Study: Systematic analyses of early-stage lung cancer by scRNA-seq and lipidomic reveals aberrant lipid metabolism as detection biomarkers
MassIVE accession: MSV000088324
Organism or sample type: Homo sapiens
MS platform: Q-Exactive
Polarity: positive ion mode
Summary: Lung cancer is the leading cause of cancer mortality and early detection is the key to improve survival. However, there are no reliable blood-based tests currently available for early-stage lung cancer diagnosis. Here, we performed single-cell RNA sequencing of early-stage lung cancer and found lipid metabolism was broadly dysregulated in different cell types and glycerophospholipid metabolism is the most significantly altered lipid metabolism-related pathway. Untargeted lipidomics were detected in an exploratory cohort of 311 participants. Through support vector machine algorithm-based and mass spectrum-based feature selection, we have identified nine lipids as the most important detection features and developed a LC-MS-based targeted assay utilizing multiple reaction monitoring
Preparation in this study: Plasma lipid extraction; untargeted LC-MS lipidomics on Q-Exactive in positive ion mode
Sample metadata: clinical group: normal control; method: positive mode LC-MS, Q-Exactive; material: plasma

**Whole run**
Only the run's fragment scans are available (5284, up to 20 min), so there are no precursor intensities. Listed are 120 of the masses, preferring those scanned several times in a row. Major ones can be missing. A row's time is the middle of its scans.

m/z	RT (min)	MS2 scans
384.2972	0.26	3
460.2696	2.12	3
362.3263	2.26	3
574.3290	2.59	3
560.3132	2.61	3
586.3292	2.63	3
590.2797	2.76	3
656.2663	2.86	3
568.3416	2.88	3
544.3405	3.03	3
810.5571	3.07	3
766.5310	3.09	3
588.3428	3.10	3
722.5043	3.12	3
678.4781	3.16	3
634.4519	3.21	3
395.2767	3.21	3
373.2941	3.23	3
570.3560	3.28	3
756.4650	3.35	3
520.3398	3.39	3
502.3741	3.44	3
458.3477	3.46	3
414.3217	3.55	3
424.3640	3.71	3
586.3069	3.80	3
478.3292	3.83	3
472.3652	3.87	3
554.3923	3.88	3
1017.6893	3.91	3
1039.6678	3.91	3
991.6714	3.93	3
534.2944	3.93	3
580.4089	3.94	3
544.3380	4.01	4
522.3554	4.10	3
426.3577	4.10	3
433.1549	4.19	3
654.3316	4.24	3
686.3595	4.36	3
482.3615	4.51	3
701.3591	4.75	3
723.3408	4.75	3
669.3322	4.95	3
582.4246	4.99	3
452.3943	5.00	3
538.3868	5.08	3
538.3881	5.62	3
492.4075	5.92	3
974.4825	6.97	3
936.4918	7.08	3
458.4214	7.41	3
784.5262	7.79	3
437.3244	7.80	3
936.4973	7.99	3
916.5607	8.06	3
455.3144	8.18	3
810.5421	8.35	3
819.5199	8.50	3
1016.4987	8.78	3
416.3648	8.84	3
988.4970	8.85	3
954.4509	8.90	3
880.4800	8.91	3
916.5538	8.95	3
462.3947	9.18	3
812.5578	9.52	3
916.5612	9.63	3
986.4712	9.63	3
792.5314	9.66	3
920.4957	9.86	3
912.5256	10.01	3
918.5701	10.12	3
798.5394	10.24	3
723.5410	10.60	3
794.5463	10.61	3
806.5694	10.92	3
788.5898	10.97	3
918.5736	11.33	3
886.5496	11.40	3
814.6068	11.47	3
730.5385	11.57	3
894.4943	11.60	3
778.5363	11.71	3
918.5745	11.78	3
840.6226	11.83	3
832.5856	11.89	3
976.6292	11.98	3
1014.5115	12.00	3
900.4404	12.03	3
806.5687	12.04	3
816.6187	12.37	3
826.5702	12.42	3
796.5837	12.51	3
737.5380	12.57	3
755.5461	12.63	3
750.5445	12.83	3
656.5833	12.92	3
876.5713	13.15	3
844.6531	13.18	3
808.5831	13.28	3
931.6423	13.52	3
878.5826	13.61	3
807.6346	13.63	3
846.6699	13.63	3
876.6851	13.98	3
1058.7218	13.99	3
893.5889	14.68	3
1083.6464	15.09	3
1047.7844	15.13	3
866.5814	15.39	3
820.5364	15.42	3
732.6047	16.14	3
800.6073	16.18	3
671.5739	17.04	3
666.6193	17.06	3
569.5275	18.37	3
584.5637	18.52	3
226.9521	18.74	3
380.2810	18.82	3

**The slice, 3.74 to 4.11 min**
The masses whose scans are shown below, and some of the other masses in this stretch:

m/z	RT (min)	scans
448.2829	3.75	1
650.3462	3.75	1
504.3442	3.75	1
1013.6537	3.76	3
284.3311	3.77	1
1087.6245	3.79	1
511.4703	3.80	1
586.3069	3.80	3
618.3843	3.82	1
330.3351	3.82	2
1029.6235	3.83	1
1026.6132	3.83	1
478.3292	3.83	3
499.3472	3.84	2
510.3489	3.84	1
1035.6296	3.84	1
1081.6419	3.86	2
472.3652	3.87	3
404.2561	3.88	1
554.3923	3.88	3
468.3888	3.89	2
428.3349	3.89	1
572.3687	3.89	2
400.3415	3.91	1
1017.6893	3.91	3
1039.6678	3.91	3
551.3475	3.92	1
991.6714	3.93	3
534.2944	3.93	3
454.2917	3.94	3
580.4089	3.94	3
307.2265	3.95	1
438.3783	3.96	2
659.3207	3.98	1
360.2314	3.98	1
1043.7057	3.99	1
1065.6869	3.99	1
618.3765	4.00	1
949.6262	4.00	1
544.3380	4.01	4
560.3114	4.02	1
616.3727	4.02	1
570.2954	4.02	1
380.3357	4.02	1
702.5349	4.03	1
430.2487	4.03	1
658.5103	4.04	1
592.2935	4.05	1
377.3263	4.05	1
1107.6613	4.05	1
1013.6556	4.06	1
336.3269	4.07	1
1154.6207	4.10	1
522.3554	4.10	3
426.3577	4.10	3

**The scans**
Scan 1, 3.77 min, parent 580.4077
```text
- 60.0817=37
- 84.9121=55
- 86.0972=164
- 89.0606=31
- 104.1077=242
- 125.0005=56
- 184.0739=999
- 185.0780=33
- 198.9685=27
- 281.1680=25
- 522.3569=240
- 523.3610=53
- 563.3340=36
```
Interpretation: Ion formula probably C28H59N3O7P+. (p = 0.74)

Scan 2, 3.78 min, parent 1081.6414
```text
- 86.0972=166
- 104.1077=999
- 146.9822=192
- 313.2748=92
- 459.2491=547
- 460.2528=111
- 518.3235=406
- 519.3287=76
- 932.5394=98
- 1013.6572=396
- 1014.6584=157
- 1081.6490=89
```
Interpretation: Fragments with one fitting formula: 104.1077 C5H14NO+, 86.0972 C5H12N+. Possible markers: 104.1077 (choline).

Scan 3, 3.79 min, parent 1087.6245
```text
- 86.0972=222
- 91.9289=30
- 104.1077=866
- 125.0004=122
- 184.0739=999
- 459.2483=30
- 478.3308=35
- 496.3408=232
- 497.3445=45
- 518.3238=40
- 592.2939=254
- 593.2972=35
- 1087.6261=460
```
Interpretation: Fragments with one fitting formula: 104.1077 C5H14NO+, 86.0972 C5H12N+. Possible markers: 104.1077 (choline).

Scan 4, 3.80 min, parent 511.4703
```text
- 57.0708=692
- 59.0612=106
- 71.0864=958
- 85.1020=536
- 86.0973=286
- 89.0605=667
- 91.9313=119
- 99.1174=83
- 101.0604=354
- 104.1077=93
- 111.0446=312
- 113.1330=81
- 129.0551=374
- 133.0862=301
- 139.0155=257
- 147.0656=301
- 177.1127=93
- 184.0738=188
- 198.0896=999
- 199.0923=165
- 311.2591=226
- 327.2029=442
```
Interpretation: Fragments with one fitting formula: 89.0605 C4H9O2+, 86.0973 C5H12N+, 85.1020 C6H13+, 71.0864 C5H11+, 57.0708 C4H9+. Possible markers: 89.0605 (polyethylene glycol unit).

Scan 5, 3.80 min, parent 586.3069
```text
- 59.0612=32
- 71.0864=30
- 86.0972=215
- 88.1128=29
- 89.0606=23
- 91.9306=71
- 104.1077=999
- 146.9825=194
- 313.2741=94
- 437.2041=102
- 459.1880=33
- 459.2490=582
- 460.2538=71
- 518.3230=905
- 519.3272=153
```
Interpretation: Fragments with one fitting formula: 104.1077 C5H14NO+, 86.0972 C5H12N+. Possible markers: 104.1077 (choline).

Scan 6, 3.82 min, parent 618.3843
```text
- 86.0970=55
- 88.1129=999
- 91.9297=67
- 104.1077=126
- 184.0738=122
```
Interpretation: Ranked ion formulas (unconfirmed): C31H56NO11+, score 0.12. Fragments with one fitting formula: 104.1077 C5H14NO+, 88.1129 C5H14N+, 86.0970 C5H12N+.

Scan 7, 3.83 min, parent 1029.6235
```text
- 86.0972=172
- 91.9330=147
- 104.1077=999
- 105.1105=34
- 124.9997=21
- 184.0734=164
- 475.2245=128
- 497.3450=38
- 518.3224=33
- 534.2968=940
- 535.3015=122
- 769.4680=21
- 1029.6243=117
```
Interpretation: Ion formula probably C48H100KN2O14P2+. Another ion of the same compound would help confirm this. (p = 0.51)

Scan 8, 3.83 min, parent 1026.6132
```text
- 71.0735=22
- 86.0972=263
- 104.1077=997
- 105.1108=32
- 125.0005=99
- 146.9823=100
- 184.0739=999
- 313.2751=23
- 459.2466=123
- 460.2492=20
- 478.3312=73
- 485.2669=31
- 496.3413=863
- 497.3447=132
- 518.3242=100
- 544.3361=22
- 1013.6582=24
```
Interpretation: Fragments with one fitting formula: 104.1077 C5H14NO+, 86.0972 C5H12N+. Possible markers: 104.1077 (choline).

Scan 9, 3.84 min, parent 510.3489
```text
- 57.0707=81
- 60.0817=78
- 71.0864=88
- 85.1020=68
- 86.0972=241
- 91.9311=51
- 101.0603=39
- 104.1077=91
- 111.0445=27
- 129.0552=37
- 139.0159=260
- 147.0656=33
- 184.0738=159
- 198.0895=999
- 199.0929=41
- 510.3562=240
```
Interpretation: Fragments with one fitting formula: 104.1077 C5H14NO+, 86.0972 C5H12N+, 71.0864 C5H11+, 60.0817 C3H10N+, 57.0707 C4H9+.

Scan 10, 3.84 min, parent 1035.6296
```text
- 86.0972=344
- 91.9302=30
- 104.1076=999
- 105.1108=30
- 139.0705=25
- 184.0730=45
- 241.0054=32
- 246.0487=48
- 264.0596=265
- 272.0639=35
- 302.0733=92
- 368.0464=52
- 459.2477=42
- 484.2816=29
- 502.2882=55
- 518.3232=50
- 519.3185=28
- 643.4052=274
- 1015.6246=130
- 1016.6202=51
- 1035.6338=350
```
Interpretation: Losses from the precursor: HF to 1015.6246. Fragments with one fitting formula: 104.1076 C5H14NO+, 86.0972 C5H12N+. Possible markers: 104.1076 (choline).

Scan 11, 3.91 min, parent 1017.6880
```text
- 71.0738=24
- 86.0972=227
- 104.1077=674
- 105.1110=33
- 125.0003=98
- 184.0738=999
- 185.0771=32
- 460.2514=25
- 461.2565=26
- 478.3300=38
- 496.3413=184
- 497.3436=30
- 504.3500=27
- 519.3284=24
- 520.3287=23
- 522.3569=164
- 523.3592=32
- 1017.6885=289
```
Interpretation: Fragments with one fitting formula: 104.1077 C5H14NO+, 86.0972 C5H12N+. Possible markers: 104.1077 (choline).

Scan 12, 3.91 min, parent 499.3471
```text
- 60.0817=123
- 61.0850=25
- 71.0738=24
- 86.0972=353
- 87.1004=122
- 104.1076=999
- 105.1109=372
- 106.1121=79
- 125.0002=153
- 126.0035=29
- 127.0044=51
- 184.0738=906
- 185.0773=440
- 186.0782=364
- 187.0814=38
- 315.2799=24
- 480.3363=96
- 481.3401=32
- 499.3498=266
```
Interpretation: Fragments with one fitting formula: 127.0044 C5H3O4+, 104.1076 C5H14NO+, 86.0972 C5H12N+, 60.0817 C3H10N+. Possible markers: 104.1076 (choline).

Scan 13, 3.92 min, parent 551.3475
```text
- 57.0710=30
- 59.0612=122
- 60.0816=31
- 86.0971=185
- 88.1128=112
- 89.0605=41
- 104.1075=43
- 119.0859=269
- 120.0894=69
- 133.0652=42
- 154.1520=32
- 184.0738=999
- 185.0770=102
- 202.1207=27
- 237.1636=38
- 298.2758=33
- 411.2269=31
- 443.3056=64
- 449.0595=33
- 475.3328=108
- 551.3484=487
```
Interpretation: Fragments with one fitting formula: 119.0859 C9H11+, 88.1128 C5H14N+, 86.0971 C5H12N+, 59.0612 C2H7N2+.

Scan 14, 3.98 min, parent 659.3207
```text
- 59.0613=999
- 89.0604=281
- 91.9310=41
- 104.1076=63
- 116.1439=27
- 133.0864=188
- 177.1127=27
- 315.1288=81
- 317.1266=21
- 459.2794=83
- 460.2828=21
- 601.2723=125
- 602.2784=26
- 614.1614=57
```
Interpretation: Fragments with one fitting formula: 104.1076 C5H14NO+, 89.0604 C4H9O2+, 59.0613 C2H7N2+. Possible markers: 89.0604 (polyethylene glycol unit).

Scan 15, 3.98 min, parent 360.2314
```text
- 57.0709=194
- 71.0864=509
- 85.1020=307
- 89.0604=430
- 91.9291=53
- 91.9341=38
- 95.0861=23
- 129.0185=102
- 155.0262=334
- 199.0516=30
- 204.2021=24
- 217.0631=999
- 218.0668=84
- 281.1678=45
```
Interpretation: Ion C19H35ClNO3+, likely [M+NH4]+ of C19H31ClO3; structure open. (p = 0.77)

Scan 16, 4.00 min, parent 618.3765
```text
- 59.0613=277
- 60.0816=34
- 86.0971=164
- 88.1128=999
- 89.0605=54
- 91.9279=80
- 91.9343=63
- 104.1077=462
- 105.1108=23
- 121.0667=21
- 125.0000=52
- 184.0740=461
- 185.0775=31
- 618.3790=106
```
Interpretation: Tentatively the lipid PE 26:3;O (C31H56NO9P, [M+H]+). This spectrum alone may not be enough to confirm it. (p = 0.50)

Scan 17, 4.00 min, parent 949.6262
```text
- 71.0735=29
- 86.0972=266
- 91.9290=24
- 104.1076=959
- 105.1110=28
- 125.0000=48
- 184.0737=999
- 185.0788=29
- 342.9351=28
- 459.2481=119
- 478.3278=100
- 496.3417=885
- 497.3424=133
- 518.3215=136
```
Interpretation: Fragments with one fitting formula: 104.1076 C5H14NO+, 86.0972 C5H12N+. Possible markers: 104.1076 (choline).

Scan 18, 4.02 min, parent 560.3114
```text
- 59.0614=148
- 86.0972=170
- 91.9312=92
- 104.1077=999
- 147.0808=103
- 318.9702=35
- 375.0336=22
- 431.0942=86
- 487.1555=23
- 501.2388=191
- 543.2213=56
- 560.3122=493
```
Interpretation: Likely the lipid LPC 18:1 (C26H52NO7P, [M+K]+). (p = 0.75)

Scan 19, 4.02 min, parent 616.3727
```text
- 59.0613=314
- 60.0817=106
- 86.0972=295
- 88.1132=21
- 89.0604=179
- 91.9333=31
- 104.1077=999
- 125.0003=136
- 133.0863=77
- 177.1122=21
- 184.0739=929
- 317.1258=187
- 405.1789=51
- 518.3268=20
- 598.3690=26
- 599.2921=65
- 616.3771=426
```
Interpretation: Fragments with one fitting formula: 104.1077 C5H14NO+, 89.0604 C4H9O2+, 86.0972 C5H12N+, 60.0817 C3H10N+, 59.0613 C2H7N2+. Possible markers: 104.1077 (choline), 89.0604 (polyethylene glycol unit).

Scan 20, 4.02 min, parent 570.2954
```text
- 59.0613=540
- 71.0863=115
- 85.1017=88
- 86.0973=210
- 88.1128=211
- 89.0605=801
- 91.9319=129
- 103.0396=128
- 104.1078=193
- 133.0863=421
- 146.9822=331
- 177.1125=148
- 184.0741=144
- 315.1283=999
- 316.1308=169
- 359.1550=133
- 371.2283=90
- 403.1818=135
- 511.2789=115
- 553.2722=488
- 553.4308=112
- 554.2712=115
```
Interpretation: Losses from the precursor: NH3 to 553.2722. Fragments with one fitting formula: 104.1078 C5H14NO+, 89.0605 C4H9O2+, 88.1128 C5H14N+, 86.0973 C5H12N+, 59.0613 C2H7N2+. Possible markers: 104.1078 (choline), 89.0605 (polyethylene glycol unit).

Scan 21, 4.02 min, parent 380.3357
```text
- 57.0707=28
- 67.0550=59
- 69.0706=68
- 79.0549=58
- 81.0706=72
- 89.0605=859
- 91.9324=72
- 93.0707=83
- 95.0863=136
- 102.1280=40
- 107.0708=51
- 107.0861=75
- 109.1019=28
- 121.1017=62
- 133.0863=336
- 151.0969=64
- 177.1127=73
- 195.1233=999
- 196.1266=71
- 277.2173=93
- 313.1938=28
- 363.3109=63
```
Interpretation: [M+NH4]+ of C20H42O5; a weak lead is 3,6,9,12-Tetraoxatetracosan-1-ol, CCCCCCCCCCCCOCCOCCOCCOCCO or something close to it. (p = 0.66)

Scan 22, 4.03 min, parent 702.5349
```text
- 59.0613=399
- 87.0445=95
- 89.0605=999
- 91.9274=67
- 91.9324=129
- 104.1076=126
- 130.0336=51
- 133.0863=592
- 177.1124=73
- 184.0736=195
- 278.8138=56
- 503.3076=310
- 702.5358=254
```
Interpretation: Ion C35H76NO12+, likely [M+NH4]+ of C35H72O12; structure open. (p = 0.78). Likely class: Organooxygen compounds. This scan alone may not settle the call.
Possible structures for C35H72O12 [M+NH4]+ (probability): CCCCCCCCCCCCCOCCOCCOCCOCCOCCOCCOCCOCCOCCOCCOCCO: 0.37; CC(C)CCCCCCCCCCOCCOCCOCCOCCOCCOCCOCCOCCOCCOCCOCCO: 0.03; not listed: 0.60

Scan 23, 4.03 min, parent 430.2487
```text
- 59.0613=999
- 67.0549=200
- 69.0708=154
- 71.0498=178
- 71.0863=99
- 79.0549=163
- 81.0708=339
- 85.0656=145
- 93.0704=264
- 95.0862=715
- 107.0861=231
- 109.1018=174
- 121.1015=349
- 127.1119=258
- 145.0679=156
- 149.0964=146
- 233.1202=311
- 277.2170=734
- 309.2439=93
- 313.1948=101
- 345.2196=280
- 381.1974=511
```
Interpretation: Ranked ion formulas (unconfirmed): C27H32N3O2+, score 0.30. Fragments with one fitting formula: 121.1015 C9H13+, 95.0862 C7H11+, 93.0704 C7H9+, 81.0708 C6H9+, 59.0613 C2H7N2+.

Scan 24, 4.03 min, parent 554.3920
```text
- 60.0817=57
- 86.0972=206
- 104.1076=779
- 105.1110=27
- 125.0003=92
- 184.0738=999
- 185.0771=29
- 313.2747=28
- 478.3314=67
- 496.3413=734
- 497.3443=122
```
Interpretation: Ion C26H57N3O7P+, likely [M+NH4]+ of C26H53N2O7P; structure open. (p = 0.72)

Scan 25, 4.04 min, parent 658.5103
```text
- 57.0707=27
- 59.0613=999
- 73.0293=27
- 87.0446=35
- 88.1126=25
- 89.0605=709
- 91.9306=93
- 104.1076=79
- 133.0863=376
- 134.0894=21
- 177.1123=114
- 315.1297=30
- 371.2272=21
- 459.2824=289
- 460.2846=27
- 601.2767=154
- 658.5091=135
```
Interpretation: Ion C33H72NO11+, likely [M+NH4]+ of C33H68O11; structure open. (p = 0.71).
Possible structures for C33H68O11 [M+NH4]+ (probability): C13-Alcohol-10-ethoxylate, CCCCCCCCCCCCCOCCOCCOCCOCCOCCOCCOCCOCCOCCOCCO: 0.23; CCCCCCCCCCCC(C)OCCOCCOCCOCCOCCOCCOCCOCCOCCOCCO: 0.16; not listed: 0.61

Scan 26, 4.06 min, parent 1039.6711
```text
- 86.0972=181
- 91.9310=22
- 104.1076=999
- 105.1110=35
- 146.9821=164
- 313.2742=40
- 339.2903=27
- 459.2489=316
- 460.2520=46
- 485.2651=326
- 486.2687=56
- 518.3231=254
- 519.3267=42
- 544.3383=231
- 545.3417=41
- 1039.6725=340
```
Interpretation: Fragments with one fitting formula: 104.1076 C5H14NO+, 86.0972 C5H12N+. Possible markers: 104.1076 (choline), 86.0972 (leucine or isoleucine immonium).

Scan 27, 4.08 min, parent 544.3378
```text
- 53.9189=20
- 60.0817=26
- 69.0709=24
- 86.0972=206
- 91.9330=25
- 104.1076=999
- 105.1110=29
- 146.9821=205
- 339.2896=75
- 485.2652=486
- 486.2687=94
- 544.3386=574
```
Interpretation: Comes out with scan 18, and the two masses fit one molecule, C26H52NO7P, as [M+K]+ there and [M+Na]+ here. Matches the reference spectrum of LPC 18:1: C26H52NO7P, ion [M+Na]+. Double-bond position and branching are not determined.

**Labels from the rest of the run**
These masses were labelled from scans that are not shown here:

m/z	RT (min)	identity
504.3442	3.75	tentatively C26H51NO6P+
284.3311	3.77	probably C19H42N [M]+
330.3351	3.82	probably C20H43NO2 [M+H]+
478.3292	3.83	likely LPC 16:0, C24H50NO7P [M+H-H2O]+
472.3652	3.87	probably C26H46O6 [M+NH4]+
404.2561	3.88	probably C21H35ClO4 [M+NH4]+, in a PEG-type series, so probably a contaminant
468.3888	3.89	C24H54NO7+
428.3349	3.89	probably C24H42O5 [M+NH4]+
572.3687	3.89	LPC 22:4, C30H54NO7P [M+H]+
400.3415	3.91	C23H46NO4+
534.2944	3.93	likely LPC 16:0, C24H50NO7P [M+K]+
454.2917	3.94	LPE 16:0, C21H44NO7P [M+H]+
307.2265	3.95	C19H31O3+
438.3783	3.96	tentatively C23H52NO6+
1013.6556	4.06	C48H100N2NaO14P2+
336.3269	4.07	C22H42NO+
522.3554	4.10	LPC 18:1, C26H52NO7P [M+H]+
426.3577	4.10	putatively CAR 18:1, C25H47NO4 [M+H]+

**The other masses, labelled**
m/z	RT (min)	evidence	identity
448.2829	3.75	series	probably a PEG-type polymer or detergent, one of a series with steps of C2H4O
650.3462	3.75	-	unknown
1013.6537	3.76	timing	probably [2M+Na]+ of the molecule that gives 478.3292 (likely LPC 16:0)
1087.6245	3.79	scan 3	unknown
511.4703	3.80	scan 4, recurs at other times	unknown (perhaps background, or a peak's tail)
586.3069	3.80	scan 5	unknown
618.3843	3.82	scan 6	unknown
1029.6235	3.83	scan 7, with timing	probably [2M+K]+ of the molecule that gives 478.3292 (likely LPC 16:0)
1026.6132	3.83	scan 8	unknown
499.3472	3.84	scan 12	unknown
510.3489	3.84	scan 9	unknown
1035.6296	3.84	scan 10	unknown
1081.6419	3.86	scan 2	unknown
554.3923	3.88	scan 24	probably C26H53N2O7P [M+NH4]+
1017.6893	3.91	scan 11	unknown
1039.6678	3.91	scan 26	unknown
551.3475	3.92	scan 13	unknown
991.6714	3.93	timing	probably [2M+H]+ of the molecule that gives 534.2944 (likely LPC 16:0)
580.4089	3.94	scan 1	tentatively C28H59N3O7P+
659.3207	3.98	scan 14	unknown
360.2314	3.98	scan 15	probably C19H31ClO3 [M+NH4]+
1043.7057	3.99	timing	probably [2M+H]+ of the molecule that gives 544.3380 (putatively LPC 18:1)
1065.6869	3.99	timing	probably [2M+Na]+ of the molecule that gives 544.3380 (putatively LPC 18:1)
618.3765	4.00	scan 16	tentatively PE 26:3;O, C31H56NO9P [M+H]+
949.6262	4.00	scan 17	unknown
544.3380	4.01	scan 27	putatively LPC 18:1, C26H52NO7P [M+Na]+
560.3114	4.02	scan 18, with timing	probably [M+K]+ of the molecule that gives 544.3380 (putatively LPC 18:1)
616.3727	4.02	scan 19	unknown
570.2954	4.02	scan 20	unknown
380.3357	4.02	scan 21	tentatively 3,6,9,12-Tetraoxatetracosan-1-ol or an isomer, C20H42O5 [M+NH4]+, usually a lab contaminant
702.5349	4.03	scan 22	probably C35H72O12 [M+NH4]+
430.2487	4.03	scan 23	unknown
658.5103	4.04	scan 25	probably C33H68O11 [M+NH4]+
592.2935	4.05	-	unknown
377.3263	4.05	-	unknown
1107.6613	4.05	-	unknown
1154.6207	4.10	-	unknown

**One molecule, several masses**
- At 3.83 min, 3 masses probably come from one molecule, likely LPC 16:0 (C24H50NO7P): 478.3292 [M+H-H2O]+, 1013.6537 [2M+Na]+ and 1029.6235 [2M+K]+.
- At 3.93 min, 2 masses probably come from one molecule, likely LPC 16:0 (C24H50NO7P): 534.2944 [M+K]+ and 991.6714 [2M+H]+.
- At 4.01 min, 4 masses probably come from one molecule, putatively LPC 18:1 (C26H52NO7P): 544.3380 [M+Na]+, 560.3114 [M+K]+, 1043.7057 [2M+H]+ and 1065.6869 [2M+Na]+.